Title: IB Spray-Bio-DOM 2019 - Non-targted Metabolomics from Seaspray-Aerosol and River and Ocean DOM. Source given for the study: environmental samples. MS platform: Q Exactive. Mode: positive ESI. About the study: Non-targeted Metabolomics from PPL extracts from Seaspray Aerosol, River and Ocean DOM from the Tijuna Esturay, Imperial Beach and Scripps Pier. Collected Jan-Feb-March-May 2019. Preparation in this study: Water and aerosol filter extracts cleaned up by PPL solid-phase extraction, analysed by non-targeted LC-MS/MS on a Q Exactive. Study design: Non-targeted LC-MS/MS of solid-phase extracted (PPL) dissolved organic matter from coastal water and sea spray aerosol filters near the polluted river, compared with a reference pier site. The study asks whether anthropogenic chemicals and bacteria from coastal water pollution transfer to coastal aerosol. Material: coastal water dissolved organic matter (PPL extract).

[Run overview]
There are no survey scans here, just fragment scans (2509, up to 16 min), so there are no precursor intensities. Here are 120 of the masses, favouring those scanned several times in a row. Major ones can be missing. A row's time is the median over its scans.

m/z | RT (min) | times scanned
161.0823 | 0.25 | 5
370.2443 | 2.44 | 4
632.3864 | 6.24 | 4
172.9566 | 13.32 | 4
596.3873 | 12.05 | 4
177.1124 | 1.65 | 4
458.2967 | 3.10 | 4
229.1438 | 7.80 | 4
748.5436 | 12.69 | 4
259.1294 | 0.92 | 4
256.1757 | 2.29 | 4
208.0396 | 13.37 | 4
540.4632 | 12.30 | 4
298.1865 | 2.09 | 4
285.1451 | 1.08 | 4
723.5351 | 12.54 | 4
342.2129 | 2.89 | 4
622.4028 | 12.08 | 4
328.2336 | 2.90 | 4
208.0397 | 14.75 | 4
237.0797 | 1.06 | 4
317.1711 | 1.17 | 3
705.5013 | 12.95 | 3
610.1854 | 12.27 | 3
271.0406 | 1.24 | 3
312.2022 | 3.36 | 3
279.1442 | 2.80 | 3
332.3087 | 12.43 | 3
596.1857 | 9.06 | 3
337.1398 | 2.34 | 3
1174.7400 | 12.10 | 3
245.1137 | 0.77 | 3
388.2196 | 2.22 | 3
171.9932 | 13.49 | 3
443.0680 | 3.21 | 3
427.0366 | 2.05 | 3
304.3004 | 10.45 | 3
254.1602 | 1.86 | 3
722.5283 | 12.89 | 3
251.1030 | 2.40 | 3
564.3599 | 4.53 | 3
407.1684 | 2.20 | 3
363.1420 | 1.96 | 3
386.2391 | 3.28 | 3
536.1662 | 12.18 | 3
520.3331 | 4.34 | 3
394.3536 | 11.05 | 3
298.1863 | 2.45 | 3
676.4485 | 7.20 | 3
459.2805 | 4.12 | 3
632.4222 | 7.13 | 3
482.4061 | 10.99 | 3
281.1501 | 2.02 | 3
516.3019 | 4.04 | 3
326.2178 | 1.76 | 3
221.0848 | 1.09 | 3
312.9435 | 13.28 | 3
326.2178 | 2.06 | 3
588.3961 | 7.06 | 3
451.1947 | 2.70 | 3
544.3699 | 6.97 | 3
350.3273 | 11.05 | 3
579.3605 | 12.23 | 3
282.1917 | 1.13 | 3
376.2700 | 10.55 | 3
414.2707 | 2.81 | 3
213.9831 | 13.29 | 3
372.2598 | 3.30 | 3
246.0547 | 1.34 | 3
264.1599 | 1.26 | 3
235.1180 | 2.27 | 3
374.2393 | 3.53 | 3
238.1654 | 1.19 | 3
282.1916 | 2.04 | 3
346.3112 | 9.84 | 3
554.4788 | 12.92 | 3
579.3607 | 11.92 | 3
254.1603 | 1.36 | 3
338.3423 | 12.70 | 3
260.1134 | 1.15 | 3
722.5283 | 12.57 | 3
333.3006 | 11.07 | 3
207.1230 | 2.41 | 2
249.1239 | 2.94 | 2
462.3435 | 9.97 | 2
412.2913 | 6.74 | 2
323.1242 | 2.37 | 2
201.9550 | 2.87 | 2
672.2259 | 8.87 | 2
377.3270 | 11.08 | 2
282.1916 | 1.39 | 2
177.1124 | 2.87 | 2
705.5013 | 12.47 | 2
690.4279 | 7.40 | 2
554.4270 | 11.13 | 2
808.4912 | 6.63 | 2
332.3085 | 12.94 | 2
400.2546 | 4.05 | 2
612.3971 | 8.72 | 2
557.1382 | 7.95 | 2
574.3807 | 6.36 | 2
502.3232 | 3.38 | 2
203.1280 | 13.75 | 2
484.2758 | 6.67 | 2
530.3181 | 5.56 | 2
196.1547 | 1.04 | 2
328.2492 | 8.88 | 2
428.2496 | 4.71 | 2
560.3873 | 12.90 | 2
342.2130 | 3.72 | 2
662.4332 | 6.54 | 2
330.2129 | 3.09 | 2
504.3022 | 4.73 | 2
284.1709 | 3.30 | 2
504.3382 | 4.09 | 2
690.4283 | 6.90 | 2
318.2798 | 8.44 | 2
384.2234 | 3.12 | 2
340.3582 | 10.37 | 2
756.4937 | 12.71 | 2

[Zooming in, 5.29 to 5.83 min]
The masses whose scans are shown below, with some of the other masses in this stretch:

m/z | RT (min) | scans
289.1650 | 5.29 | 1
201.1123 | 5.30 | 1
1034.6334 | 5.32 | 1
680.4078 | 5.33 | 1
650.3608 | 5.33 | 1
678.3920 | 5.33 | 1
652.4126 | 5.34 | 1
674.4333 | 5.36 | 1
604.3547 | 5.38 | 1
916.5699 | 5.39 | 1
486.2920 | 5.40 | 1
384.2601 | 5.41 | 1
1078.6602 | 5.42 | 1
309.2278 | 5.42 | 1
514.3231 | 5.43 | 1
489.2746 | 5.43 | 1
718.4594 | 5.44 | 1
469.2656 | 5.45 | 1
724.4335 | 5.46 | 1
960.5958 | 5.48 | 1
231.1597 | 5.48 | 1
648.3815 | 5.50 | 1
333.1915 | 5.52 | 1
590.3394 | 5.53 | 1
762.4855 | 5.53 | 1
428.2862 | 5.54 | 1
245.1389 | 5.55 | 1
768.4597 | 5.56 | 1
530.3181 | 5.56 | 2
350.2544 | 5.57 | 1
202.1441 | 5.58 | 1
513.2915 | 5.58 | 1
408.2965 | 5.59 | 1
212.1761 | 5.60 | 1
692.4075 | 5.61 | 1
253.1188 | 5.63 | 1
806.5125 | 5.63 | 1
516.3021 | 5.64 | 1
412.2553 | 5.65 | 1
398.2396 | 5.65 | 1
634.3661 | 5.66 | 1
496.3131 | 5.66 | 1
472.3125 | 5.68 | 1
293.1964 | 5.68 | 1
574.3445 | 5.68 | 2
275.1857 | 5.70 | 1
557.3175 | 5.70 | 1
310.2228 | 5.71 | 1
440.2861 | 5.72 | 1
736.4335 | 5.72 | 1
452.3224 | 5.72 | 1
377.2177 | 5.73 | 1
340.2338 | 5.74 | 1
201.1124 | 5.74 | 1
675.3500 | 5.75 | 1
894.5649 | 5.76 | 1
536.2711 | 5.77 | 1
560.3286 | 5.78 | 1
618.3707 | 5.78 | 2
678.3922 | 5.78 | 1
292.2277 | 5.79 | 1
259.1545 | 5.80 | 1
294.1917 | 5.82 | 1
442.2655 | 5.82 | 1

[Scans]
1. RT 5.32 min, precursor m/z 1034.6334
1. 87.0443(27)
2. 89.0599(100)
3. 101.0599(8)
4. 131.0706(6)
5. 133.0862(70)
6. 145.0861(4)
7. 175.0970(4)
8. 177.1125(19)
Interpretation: [M+NH4]+ of C45H92O24; best candidate, uncertain: OCCOCCOCCOCCOCCOCCOCCOCC(COCCOCCOCCOCCOCCOCCOCCO)OCCOCCOCCOCCOCCOCCOCCO. Estimated probability 0.50.
Structure candidates for C45H92O24 [M+NH4]+, most likely first: OCCOCCOCCOCCOCCOCCOCCOCC(COCCOCCOCCOCCOCCOCCOCCO)OCCOCCOCCOCCOCCOCCOCCO: 50%; not listed: 50%
Fragment ions: 177.1125 = C8H17O4+; 175.0970 = C8H15O4+; 145.0861 = C7H13O3+; 131.0706 = C6H11O3+; 101.0599 = C5H9O2+; 89.0599 = C4H9O2+; 87.0443 = C4H7O2+

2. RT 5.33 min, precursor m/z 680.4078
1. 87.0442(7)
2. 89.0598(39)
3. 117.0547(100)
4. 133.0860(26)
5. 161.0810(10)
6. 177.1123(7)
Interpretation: [M+NH4]+ of C29H58O16; best candidate, uncertain: COC(=O)COCCOCCOCCOCCOCCOCCOCCOCCOCCOCCOCCOCCOCCO. Estimated probability 0.69.
Structure candidates for C29H58O16 [M+NH4]+, most likely first: COC(=O)COCCOCCOCCOCCOCCOCCOCCOCCOCCOCCOCCOCCOCCO: 69%; O=C(O)CCOCCOCCOCCOCCOCCOCCOCCOCCOCCOCCOCCOCCOCCO: 3%; not listed: 28%
Fragment ions: 177.1123 = C8H17O4+; 161.0810 = C7H13O4+; 117.0547 = C5H9O3+; 89.0598 = C4H9O2+; 87.0442 = C4H7O2+

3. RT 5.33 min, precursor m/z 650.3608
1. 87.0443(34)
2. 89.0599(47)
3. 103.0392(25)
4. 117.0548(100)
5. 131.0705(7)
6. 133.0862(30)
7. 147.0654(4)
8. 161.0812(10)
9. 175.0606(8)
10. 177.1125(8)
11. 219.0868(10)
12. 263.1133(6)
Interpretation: [M+NH4]+ of C27H52O16; best candidate, uncertain: COC(=O)COCCOCCOCCOCCOCCOCCOCCOCCOCCOCCOCCOCC(=O)O. Estimated probability 0.69.
Structure candidates for C27H52O16 [M+NH4]+, most likely first: COC(=O)COCCOCCOCCOCCOCCOCCOCCOCCOCCOCCOCCOCC(=O)O: 69%; not listed: 31%
Fragment ions: 263.1133 = C11H19O7+; 219.0868 = C9H15O6+; 177.1125 = C8H17O4+; 175.0606 = C7H11O5+; 161.0812 = C7H13O4+; 147.0654 = C6H11O4+; 131.0705 = C6H11O3+; 117.0548 = C5H9O3+; 103.0392 = C4H7O3+; 89.0599 = C4H9O2+; 87.0443 = C4H7O2+

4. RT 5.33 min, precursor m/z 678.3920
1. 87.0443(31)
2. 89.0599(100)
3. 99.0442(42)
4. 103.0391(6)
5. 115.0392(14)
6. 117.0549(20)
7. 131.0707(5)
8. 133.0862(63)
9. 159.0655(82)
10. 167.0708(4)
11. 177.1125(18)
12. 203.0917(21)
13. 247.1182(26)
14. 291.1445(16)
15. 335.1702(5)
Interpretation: Small ions: 159.0655 C7H11O4+, 117.0549 C5H9O3+, 115.0392 C5H7O3+, 103.0391 C4H7O3+, 99.0442 C5H7O2+, 89.0599 C4H9O2+, 87.0443 C4H7O2+. Often a marker: 89.0599 (polyethylene glycol unit); isomers are possible. Tentative formulas, best first: C29H60NO16+ 0.45.

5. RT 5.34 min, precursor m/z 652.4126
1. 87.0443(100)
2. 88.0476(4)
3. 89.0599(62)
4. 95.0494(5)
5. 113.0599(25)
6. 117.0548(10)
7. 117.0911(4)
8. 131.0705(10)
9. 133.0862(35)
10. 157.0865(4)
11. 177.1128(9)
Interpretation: [M+NH4]+ of C28H58O15; best candidate, uncertain: HO-PEG14-OH, OCCOCCOCCOCCOCCOCCOCCOCCOCCOCCOCCOCCOCCOCCO. Estimated probability 0.69.
Structure candidates for C28H58O15 [M+NH4]+, most likely first: HO-PEG14-OH, OCCOCCOCCOCCOCCOCCOCCOCCOCCOCCOCCOCCOCCOCCO: 69%; not listed: 31%
Fragment ions: 177.1128 = C8H17O4+; 157.0865 = C8H13O3+; 131.0705 = C6H11O3+; 117.0911 = C6H13O2+; 117.0548 = C5H9O3+; 113.0599 = C6H9O2+; 95.0494 = C6H7O+; 89.0599 = C4H9O2+; 87.0443 = C4H7O2+

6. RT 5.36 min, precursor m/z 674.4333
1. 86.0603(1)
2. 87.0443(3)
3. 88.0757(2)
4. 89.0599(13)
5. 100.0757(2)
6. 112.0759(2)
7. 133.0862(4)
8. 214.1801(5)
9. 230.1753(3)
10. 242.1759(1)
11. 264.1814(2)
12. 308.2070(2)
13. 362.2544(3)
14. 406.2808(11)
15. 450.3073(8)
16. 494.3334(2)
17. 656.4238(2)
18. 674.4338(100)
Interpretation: Neutral losses: H2O to 656.4238. Tentative formulas, best first: C31H64NO14+ 0.76. If C31H64NO14+: assigned ions: 656.4238 C31H62NO13+, 494.3334 C24H48NO9+, 450.3073 C22H44NO8+, 406.2808 C20H40NO7+, 362.2544 C18H36NO6+, 308.2070 C14H30NO6+, 264.1814 C12H26NO5+, 242.1759 C13H24NO3+, 230.1753 C12H24NO3+, 214.1801 C12H24NO2+, 112.0759 C6H10NO+, 100.0757 C5H10NO+, 89.0599 C4H9O2+, 88.0757 C4H10NO+, 87.0443 C4H7O2+, 86.0603 C4H8NO+.

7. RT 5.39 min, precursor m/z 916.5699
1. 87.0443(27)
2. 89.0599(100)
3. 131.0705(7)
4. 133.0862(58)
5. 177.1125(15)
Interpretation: Likely OCCOCCOCCOCCOCCOCCOCCOCCOCCOCCOCCOCCOCCOCCOCCOCCOCCOCCOCCOCCO (C40H82O21, [M+NH4]+). Estimated probability 0.77.
Structure candidates for C40H82O21 [M+NH4]+, most likely first: OCCOCCOCCOCCOCCOCCOCCOCCOCCOCCOCCOCCOCCOCCOCCOCCOCCOCCOCCOCCO: 77%; not listed: 23%
Fragment ions: 177.1125 = C8H17O4+ from *CCOCCOCCOCCO; 131.0705 = C6H11O3+; 89.0599 = C4H9O2+ from *CCOCCO; 87.0443 = C4H7O2+

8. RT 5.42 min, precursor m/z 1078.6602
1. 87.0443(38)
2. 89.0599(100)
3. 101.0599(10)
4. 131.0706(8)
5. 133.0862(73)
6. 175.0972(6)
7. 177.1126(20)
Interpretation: Tentative composition C47H100NO25+. Estimated probability 0.61.
Structure candidates for C47H96O25 [M+NH4]+, most likely first: OCCOCCOCCOCCOCCOCCOCCOCCOCCOCCOCCOCCOCCOCCOCCOCCOCCOCCOCCOCCOCCOCCOCC(O)CO (in silico): 7%; COC(O)COCCOCCOCCOCCOCCOCCOCCOCCOCCOCCOCCOCCOCCOCCOCCOCCOCCOCCOCCOCCOCCOCCO: 5%; not listed: 88%
Fragment ions: 177.1126 = C8H17O4+; 175.0972 = C8H15O4+; 131.0706 = C6H11O3+; 101.0599 = C5H9O2+; 89.0599 = C4H9O2+; 87.0443 = C4H7O2+

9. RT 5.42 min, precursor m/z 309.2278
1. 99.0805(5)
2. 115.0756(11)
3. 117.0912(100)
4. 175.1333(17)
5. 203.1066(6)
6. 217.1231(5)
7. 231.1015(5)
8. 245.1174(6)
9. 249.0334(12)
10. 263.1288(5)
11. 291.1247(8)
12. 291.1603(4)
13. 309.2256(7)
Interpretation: Likely formula C15H32O6 ([M+H]+, ion C15H33O6+). This scan alone may not settle the call. Estimated probability 0.92.
Structure candidates for C15H32O6 [M+H]+, most likely first: 1-[2,2-bis(2-hydroxypropoxymethyl)butoxy]propan-2-ol, CCC(COCC(C)O)(COCC(C)O)COCC(C)O: 7%; 3-[2,2-bis(3-hydroxypropoxymethyl)butoxy]propan-1-ol, CCC(COCCCO)(COCCCO)COCCCO: 6%; not listed: 87%
Fragment ions: 309.2256 = C15H33O6+ precursor; 175.1333 = C9H19O3+; 117.0912 = C6H13O2+; 115.0756 = C6H11O2+; 99.0805 = C6H11O+

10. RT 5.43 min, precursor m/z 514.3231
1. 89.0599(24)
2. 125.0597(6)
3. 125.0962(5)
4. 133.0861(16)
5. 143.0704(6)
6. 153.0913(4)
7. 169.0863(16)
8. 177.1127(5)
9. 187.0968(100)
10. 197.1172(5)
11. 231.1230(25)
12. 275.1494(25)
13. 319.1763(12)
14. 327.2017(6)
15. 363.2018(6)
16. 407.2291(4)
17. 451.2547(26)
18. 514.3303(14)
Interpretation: Likely formula C23H44O11 ([M+NH4]+, ion C23H48NO11+). Estimated probability 0.88.
Fragment ions: 451.2547 = C21H39O10+; 327.2017 = C14H31O8+; 275.1494 = C13H23O6+; 231.1230 = C11H19O5+; 197.1172 = C11H17O3+; 187.0968 = C9H15O4+; 177.1127 = C8H17O4+; 169.0863 = C9H13O3+; 153.0913 = C9H13O2+; 143.0704 = C7H11O3+; 125.0962 = C8H13O+; 125.0597 = C7H9O2+; 89.0599 = C4H9O2+

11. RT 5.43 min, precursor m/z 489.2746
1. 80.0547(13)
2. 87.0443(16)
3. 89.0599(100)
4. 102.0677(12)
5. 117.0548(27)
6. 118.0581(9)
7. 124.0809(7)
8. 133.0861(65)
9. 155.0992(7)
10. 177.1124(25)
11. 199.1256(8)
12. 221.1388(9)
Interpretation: Likely formula C20H38O12 ([M+NH4]+, ion C20H42NO12+). Estimated probability 0.84. Class: Carboxylic acids and derivatives. The selected precursor is its M+1 isotope peak.

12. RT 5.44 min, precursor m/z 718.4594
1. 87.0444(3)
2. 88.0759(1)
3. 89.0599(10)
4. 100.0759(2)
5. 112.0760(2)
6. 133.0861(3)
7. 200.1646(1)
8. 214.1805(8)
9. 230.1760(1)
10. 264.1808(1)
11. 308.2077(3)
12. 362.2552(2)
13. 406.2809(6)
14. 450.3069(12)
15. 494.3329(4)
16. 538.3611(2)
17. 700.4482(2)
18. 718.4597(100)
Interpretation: Tentative composition C33H68NO15+. The call may need more than this one scan. Estimated probability 0.61.
Fragment ions: 718.4597 = C33H68NO15+ precursor; 700.4482 = C33H66NO14+ (loss of H2O); 538.3611 = C26H52NO10+; 494.3329 = C24H48NO9+; 450.3069 = C22H44NO8+; 406.2809 = C20H40NO7+; 362.2552 = C18H36NO6+; 308.2077 = C14H30NO6+; 264.1808 = C12H26NO5+; 230.1760 = C12H24NO3+; 214.1805 = C12H24NO2+; 200.1646 = C11H22NO2+; 89.0599 = C4H9O2+; 87.0444 = C4H7O2+

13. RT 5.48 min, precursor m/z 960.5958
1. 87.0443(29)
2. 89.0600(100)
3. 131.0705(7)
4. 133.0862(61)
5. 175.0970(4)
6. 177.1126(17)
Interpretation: Likely OCCOCCOCCOCCOCCOCCOCCOCCOCCOCCOCCOCCOCCOCCOCCOCCOCCOCCOCCOCCOCCO (C42H86O22, [M+NH4]+). Estimated probability 0.77.
Structure candidates for C42H86O22 [M+NH4]+, most likely first: OCCOCCOCCOCCOCCOCCOCCOCCOCCOCCOCCOCCOCCOCCOCCOCCOCCOCCOCCOCCOCCO: 77%; not listed: 23%
Fragment ions: 177.1126 = C8H17O4+ from *CCOCCOCCOCCO; 175.0970 = C8H15O4+; 131.0705 = C6H11O3+; 89.0600 = C4H9O2+ from *CCOCCO; 87.0443 = C4H7O2+

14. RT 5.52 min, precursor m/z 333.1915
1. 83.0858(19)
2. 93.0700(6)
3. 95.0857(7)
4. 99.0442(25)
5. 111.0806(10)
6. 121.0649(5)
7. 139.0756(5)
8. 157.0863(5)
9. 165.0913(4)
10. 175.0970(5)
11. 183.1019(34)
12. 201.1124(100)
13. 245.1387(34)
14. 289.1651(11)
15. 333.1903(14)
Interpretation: Likely formula C16H28O7 ([M+H]+, ion C16H29O7+). Estimated probability 0.80.
Structure candidates for C16H28O7 [M+H]+, most likely first: O=C1CCCCCCC(=O)OCCOCCOCCOCCO1 (in silico): 19%; not listed: 81%
Fragment ions: 333.1903 = C16H29O7+ precursor; 289.1651 = C14H25O6+ (loss of C2H4O); 245.1387 = C12H21O5+ (loss of C4H8O2); 201.1124 = C10H17O4+; 183.1019 = C10H15O3+; 175.0970 = C8H15O4+; 165.0913 = C10H13O2+; 157.0863 = C8H13O3+; 139.0756 = C8H11O2+; 121.0649 = C8H9O+; 111.0806 = C7H11O+; 99.0442 = C5H7O2+; 95.0857 = C7H11+; 93.0700 = C7H9+; 83.0858 = C6H11+

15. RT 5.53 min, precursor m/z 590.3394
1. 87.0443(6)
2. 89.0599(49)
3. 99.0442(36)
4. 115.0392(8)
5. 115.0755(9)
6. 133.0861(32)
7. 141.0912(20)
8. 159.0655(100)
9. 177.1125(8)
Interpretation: Likely formula C25H48O14 ([M+NH4]+, ion C25H52NO14+). This scan alone may not settle the call. Estimated probability 0.84.
Structure candidates for C25H48O14 [M+NH4]+, most likely first: COC(=O)CCOCCOCCOCCOCCOCCOCCOCCOCCOCCOCCC(=O)O: 21%; CC(=O)OCCOCCOCCOCCOCCOCCOCCOCCOCCOCCOCCC(=O)O: 4%; COC(=O)CCOCCOCCOCCOCCOCCOCCOCCOCCOCCOCC(=O)OC: 3%; not listed: 72%
Fragment ions: 177.1125 = C8H17O4+; 159.0655 = C7H11O4+; 141.0912 = C8H13O2+; 115.0755 = C6H11O2+; 115.0392 = C5H7O3+; 99.0442 = C5H7O2+; 89.0599 = C4H9O2+; 87.0443 = C4H7O2+

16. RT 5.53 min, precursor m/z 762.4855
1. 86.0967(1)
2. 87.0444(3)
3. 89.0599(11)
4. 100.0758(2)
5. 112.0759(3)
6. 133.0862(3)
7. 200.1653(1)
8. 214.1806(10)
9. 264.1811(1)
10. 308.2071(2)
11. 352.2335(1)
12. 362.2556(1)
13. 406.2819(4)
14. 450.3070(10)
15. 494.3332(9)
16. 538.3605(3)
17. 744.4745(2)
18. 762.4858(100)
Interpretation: Neutral losses: H2O to 744.4745. Small ions: 112.0759 C6H10NO+, 100.0758 C5H10NO+, 89.0599 C4H9O2+, 87.0444 C4H7O2+, 86.0967 C5H12N+. Often a marker: 89.0599 (polyethylene glycol unit); isomers are possible.

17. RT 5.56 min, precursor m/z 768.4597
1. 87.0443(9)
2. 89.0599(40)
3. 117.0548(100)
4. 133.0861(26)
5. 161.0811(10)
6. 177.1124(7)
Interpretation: [M+NH4]+ of C33H66O18; best candidate, uncertain: COC(=O)COCCOCCOCCOCCOCCOCCOCCOCCOCCOCCOCCOCCOCCOCCOCCO. Estimated probability 0.52.
Structure candidates for C33H66O18 [M+NH4]+, most likely first: COC(=O)COCCOCCOCCOCCOCCOCCOCCOCCOCCOCCOCCOCCOCCOCCOCCO: 52%; O=C(O)CCOCCOCCOCCOCCOCCOCCOCCOCCOCCOCCOCCOCCOCCOCCOCCO: 9%; not listed: 39%
Fragment ions: 177.1124 = C8H17O4+; 161.0811 = C7H13O4+; 117.0548 = C5H9O3+; 89.0599 = C4H9O2+; 87.0443 = C4H7O2+

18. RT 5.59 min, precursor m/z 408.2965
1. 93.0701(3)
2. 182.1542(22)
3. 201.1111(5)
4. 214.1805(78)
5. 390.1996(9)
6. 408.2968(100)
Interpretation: Tentative formulas, best first: C20H42NO7+ 0.52. If C20H42NO7+: fragment formulas: 214.1805 C12H24NO2+, 182.1542 C11H20NO+, 93.0701 C7H9+.

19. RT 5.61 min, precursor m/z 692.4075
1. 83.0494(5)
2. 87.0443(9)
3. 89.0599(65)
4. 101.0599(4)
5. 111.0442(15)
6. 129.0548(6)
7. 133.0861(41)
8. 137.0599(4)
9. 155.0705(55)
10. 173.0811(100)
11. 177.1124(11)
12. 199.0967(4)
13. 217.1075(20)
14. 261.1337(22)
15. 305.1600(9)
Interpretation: Tentatively O=C(O)CCCCC(=O)OCCOCCOCCOCCOCCOCCOCCOCCOCCOCCOCCOCCO or a related isomer (C30H58O16, [M+NH4]+). Estimated probability 0.51.
Structure candidates for C30H58O16 [M+NH4]+, most likely first: O=C(O)CCCCC(=O)OCCOCCOCCOCCOCCOCCOCCOCCOCCOCCOCCOCCO: 37%; not listed: 63%
Fragment ions: 305.1600 = C14H25O7+; 261.1337 = C12H21O6+; 217.1075 = C10H17O5+; 199.0967 = C10H15O4+; 177.1124 = C8H17O4+; 173.0811 = C8H13O4+; 155.0705 = C8H11O3+; 137.0599 = C8H9O2+; 129.0548 = C6H9O3+; 111.0442 = C6H7O2+; 101.0599 = C5H9O2+; 89.0599 = C4H9O2+; 87.0443 = C4H7O2+; 83.0494 = C5H7O+

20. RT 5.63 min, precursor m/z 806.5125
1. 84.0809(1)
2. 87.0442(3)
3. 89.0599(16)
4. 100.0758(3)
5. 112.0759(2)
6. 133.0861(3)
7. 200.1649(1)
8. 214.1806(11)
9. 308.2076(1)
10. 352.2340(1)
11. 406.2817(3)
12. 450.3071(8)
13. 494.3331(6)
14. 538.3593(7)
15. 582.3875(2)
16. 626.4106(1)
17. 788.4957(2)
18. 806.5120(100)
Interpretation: Small ions: 112.0759 C6H10NO+, 100.0758 C5H10NO+, 89.0599 C4H9O2+, 87.0442 C4H7O2+, 84.0809 C5H10N+. Often a marker: 89.0599 (polyethylene glycol unit); isomers are possible.

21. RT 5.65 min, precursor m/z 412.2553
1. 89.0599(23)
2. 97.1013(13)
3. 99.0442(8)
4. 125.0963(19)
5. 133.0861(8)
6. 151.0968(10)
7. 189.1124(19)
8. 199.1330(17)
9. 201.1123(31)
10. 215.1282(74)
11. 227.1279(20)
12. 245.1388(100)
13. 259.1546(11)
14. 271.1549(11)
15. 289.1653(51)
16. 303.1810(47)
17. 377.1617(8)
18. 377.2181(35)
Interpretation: Likely formula C18H34O9 ([M+NH4]+, ion C18H38NO9+). Estimated probability 0.87.
Structure candidates for C18H34O9 [M+NH4]+, most likely first: O=C(CCCCCCCC(=O)OCC(O)CO)OCCOCCOCCO (in silico): 14%; not listed: 86%
Fragment ions: 377.2181 = C18H33O8+ (loss of H2O + NH3); 303.1810 = C15H27O6+; 215.1282 = C11H19O4+; 201.1123 = C10H17O4+; 199.1330 = C11H19O3+; 189.1124 = C9H17O4+; 151.0968 = C6H15O4+; 125.0963 = C8H13O+; 99.0442 = C5H7O2+; 97.1013 = C7H13+; 89.0599 = C4H9O2+

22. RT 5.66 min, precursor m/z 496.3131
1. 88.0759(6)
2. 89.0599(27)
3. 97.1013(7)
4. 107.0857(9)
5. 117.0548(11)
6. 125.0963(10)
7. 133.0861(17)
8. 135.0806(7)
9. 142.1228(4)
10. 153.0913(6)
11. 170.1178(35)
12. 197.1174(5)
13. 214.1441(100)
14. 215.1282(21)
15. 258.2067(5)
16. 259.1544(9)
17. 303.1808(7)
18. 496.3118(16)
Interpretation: Likely formula C23H45NO10 ([M+H]+, ion C23H46NO10+). Estimated probability 0.81.
Structure candidates for C23H45NO10 [M+H]+, most likely first: NC(=O)CCCCCCCC(=O)OCCOCCOCCOCCOCCOCCOCCO (in silico): 13%; not listed: 87%
Fragment ions: 496.3118 = C23H46NO10+ precursor; 303.1808 = C15H27O6+; 259.1544 = C13H23O5+; 258.2067 = C14H28NO3+; 215.1282 = C11H19O4+; 214.1441 = C11H20NO3+; 197.1174 = C11H17O3+; 170.1178 = C9H16NO2+; 153.0913 = C9H13O2+; 142.1228 = C8H16NO+; 135.0806 = C9H11O+; 125.0963 = C8H13O+; 117.0548 = C5H9O3+; 107.0857 = C8H11+; 97.1013 = C7H13+; 89.0599 = C4H9O2+; 88.0759 = C4H10NO+

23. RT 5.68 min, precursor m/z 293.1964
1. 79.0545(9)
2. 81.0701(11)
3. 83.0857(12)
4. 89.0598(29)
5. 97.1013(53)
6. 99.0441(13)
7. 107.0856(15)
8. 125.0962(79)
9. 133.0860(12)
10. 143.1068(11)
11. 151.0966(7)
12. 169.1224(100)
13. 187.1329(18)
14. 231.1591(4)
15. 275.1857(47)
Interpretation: Likely formula C14H28O6 ([M+H]+, ion C14H29O6+). Estimated probability 0.99.
Fragment ions: 275.1857 = C14H27O5+ (loss of H2O); 231.1591 = C12H23O4+ (loss of C2H6O2); 187.1329 = C10H19O3+; 151.0966 = C6H15O4+; 143.1068 = C8H15O2+; 125.0962 = C8H13O+; 107.0856 = C8H11+; 99.0441 = C5H7O2+; 97.1013 = C7H13+; 89.0598 = C4H9O2+; 83.0857 = C6H11+; 81.0701 = C6H9+; 79.0545 = C6H7+

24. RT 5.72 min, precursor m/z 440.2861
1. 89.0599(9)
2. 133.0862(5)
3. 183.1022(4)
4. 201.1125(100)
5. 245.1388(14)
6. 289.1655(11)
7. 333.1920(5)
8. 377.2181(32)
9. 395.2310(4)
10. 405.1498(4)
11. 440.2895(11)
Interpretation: Likely formula C20H38O9 ([M+NH4]+, ion C20H42NO9+). Estimated probability 0.71.
Structure candidates for C20H38O9 [M+NH4]+, most likely first: CCOCCOCCOCCOCCOCCOC(=O)CCCCCCC(=O)O (in silico): 12%; CCOCCOCCOC(=O)CCCCCCC(=O)OCCOCCOCCO (in silico): 5%; not listed: 83%
Fragment ions: 440.2895 = C20H42NO9+ precursor; 377.2181 = C18H33O8+; 201.1125 = C10H17O4+; 183.1022 = C10H15O3+; 89.0599 = C4H9O2+

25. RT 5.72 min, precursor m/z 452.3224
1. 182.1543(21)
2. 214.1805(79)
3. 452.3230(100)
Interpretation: Tentative formulas, best first: C22H46NO8+ 0.74. If C22H46NO8+: assigned product ions: 214.1805 C12H24NO2+, 182.1543 C11H20NO+.

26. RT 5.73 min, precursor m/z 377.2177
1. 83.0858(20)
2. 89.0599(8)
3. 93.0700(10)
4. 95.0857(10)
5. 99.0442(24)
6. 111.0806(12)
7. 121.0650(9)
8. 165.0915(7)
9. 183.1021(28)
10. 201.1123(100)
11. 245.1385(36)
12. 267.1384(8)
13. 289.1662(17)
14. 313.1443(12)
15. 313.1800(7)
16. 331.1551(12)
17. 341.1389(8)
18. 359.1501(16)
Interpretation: Likely formula C18H32O8 ([M+H]+, ion C18H33O8+). Estimated probability 0.81.
Fragment ions: 245.1385 = C12H21O5+; 201.1123 = C10H17O4+; 183.1021 = C10H15O3+; 165.0915 = C10H13O2+; 121.0650 = C8H9O+; 111.0806 = C7H11O+; 99.0442 = C5H7O2+; 95.0857 = C7H11+; 93.0700 = C7H9+; 89.0599 = C4H9O2+; 83.0858 = C6H11+

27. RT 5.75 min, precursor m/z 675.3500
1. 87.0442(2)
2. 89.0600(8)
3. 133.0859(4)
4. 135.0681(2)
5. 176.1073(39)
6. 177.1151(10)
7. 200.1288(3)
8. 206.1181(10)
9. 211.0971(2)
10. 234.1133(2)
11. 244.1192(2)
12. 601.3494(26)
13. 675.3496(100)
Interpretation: Neutral losses: C2H2O3 to 601.3494. Small ions: 89.0600 C4H9O2+, 87.0442 C4H7O2+. Often a marker: 89.0600 (polyethylene glycol unit); isomers are possible. Tentative formulas, best first: C35H51N2O11+ 0.33.

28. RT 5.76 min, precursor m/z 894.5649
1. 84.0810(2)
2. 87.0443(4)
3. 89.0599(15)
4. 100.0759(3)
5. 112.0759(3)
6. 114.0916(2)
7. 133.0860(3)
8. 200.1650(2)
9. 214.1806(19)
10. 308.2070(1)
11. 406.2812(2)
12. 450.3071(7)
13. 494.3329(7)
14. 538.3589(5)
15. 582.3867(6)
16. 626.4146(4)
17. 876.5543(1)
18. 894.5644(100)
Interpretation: Small ions: 114.0916 C6H12NO+, 112.0759 C6H10NO+, 100.0759 C5H10NO+, 89.0599 C4H9O2+, 87.0443 C4H7O2+, 84.0810 C5H10N+. Often a marker: 89.0599 (polyethylene glycol unit); isomers are possible.

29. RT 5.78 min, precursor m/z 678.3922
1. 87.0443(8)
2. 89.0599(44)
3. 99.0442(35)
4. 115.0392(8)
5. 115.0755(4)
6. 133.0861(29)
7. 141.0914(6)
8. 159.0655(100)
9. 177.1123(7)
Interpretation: Small ions: 159.0655 C7H11O4+, 141.0914 C8H13O2+, 115.0392 C5H7O3+, 99.0442 C5H7O2+, 89.0599 C4H9O2+, 87.0443 C4H7O2+. Often a marker: 89.0599 (polyethylene glycol unit); isomers are possible. Tentative formulas, best first: C29H60NO16+ 0.44.

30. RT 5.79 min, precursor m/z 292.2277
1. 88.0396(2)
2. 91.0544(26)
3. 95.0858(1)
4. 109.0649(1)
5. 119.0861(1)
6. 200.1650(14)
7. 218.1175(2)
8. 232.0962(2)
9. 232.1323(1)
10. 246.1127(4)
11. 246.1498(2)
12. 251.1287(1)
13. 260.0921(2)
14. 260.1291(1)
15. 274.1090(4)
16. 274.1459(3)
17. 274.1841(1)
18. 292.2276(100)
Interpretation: Composition C18H30NO2+; not identified further. This scan alone may not settle the call. Estimated probability 0.97.
Structure candidates for C18H30NO2 [M]+, most likely first: C[N+](C)(CCCCCCCCC(=O)O)Cc1ccccc1 (in silico): 7%; COC(=O)CCCCCCC[N+](C)(C)Cc1ccccc1 (in silico): 3%; not listed: 90%
Fragment ions: 292.2276 = C18H30NO2+ precursor; 200.1650 = C11H22NO2+ (loss of C7H8); 119.0861 = C9H11+; 109.0649 = C7H9O+; 95.0858 = C7H11+; 91.0544 = C7H7+; 88.0396 = C3H6NO2+

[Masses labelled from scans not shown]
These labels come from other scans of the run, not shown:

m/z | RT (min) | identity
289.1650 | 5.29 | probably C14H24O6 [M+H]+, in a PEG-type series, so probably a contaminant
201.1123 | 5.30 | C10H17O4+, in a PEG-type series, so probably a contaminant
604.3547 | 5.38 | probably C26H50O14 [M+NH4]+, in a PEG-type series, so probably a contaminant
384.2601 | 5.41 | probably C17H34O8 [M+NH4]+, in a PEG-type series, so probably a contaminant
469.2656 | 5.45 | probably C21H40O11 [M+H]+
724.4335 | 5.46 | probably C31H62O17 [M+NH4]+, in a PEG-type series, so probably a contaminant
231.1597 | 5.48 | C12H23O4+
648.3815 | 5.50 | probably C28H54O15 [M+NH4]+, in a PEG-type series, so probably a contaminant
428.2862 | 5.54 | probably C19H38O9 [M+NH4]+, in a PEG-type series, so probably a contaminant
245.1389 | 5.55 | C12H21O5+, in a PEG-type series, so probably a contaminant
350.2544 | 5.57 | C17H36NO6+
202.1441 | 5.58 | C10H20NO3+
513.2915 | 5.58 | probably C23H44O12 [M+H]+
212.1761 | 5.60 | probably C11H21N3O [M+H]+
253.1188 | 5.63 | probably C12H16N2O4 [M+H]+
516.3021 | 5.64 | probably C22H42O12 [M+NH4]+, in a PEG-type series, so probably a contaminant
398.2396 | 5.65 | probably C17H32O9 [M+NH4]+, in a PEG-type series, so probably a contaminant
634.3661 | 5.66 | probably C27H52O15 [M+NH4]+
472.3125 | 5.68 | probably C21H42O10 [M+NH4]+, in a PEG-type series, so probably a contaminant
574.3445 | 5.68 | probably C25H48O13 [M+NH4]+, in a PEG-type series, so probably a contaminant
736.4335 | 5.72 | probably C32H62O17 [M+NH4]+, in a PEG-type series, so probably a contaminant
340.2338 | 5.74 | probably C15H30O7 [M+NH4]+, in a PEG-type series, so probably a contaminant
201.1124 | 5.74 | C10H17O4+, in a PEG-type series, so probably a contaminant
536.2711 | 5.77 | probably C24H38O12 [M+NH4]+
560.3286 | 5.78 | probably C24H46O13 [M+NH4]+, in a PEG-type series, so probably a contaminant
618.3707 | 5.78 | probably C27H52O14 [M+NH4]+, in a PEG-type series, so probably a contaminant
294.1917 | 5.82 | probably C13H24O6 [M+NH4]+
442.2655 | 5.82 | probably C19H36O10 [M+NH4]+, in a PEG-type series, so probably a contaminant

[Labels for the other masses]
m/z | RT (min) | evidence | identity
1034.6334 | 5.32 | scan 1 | tentatively OCCOCCOCCOCCOCCOCCOCCOCC(COCCOCCOCCOCCOCCOCCOCCO)OCCOCCOCCOCCOCCOCCOCCO, C45H92O24 [M+NH4]+, usually a lab contaminant
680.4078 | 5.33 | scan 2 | tentatively COC(=O)COCCOCCOCCOCCOCCOCCOCCOCCOCCOCCOCCOCCOCCO, C29H58O16 [M+NH4]+, usually a lab contaminant
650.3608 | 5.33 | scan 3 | tentatively COC(=O)COCCOCCOCCOCCOCCOCCOCCOCCOCCOCCOCCOCC(=O)O, C27H52O16 [M+NH4]+, usually a lab contaminant
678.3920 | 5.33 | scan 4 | no label
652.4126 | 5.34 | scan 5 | tentatively HO-PEG14-OH, C28H58O15 [M+NH4]+, usually a lab contaminant
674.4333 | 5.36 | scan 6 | no label
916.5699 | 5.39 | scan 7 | likely OCCOCCOCCOCCOCCOCCOCCOCCOCCOCCOCCOCCOCCOCCOCCOCCOCCOCCOCCOCCO, C40H82O21 [M+NH4]+, usually a lab contaminant
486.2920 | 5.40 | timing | probably [M+NH4]+ of the molecule that gives 469.2656 (C21H40O11)
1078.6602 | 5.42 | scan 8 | tentatively C47H100NO25+, in a PEG-type series, so probably a contaminant
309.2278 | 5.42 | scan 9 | probably C15H32O6 [M+H]+
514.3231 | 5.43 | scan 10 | probably C23H44O11 [M+NH4]+
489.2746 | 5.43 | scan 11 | perhaps an isotope peak of C20H42NO12+
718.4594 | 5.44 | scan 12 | tentatively C33H68NO15+
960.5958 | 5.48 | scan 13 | likely OCCOCCOCCOCCOCCOCCOCCOCCOCCOCCOCCOCCOCCOCCOCCOCCOCCOCCOCCOCCOCCO, C42H86O22 [M+NH4]+, usually a lab contaminant
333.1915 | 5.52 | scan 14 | probably C16H28O7 [M+H]+, in a PEG-type series, so probably a contaminant
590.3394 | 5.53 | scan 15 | probably C25H48O14 [M+NH4]+
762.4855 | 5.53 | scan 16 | no label
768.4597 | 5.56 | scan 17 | tentatively COC(=O)COCCOCCOCCOCCOCCOCCOCCOCCOCCOCCOCCOCCOCCOCCOCCO, C33H66O18 [M+NH4]+, usually a lab contaminant
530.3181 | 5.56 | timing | probably [M+NH4]+ of the molecule that gives 513.2915 (C23H44O12)
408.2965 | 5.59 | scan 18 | no label
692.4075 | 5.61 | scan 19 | tentatively O=C(O)CCCCC(=O)OCCOCCOCCOCCOCCOCCOCCOCCOCCOCCOCCOCCO or an isomer, C30H58O16 [M+NH4]+, usually a lab contaminant
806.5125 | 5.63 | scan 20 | no label
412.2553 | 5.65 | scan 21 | probably C18H34O9 [M+NH4]+, in a PEG-type series, so probably a contaminant
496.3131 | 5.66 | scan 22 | probably C23H45NO10 [M+H]+
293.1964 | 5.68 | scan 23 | probably C14H28O6 [M+H]+, in a PEG-type series, so probably a contaminant
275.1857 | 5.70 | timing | probably [M+H-H2O]+ of the molecule that gives 293.1964 (C14H28O6), in a PEG-type series, so probably a contaminant
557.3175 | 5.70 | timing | probably [M+H]+ of the molecule that gives 574.3445 (C25H48O13), in a PEG-type series, so probably a contaminant
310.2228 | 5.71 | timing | probably [M+NH4]+ of the molecule that gives 293.1964 (C14H28O6), in a PEG-type series, so probably a contaminant
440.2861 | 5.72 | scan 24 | probably C20H38O9 [M+NH4]+, in a PEG-type series, so probably a contaminant
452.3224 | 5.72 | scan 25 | no label
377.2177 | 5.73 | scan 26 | probably C18H32O8 [M+H]+, in a PEG-type series, so probably a contaminant
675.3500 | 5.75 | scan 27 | no label
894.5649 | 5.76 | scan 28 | no label
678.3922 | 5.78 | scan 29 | no label
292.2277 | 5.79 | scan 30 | probably C18H30NO2+
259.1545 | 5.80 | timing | probably [M+H-H2O]+ of the molecule that gives 294.1917 (C13H24O6)

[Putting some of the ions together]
- At 5.45 min, 2 masses probably come from one molecule, C21H40O11: 469.2656 [M+H]+ and 486.2920 [M+NH4]+.
- At 5.58 min, 2 masses probably come from one molecule, C23H44O12: 513.2915 [M+H]+ and 530.3181 [M+NH4]+.
- At 5.68 min, 3 masses probably come from one molecule, C14H28O6, in a PEG-type series, so probably a contaminant: 293.1964 [M+H]+, 310.2228 [M+NH4]+ and 275.1857 [M+H-H2O]+.
- At 5.68 min, 2 masses probably come from one molecule, C25H48O13, in a PEG-type series, so probably a contaminant: 574.3445 [M+NH4]+ and 557.3175 [M+H]+.
- At 5.82 min, 2 masses probably come from one molecule, C13H24O6: 294.1917 [M+NH4]+ and 259.1545 [M+H-H2O]+.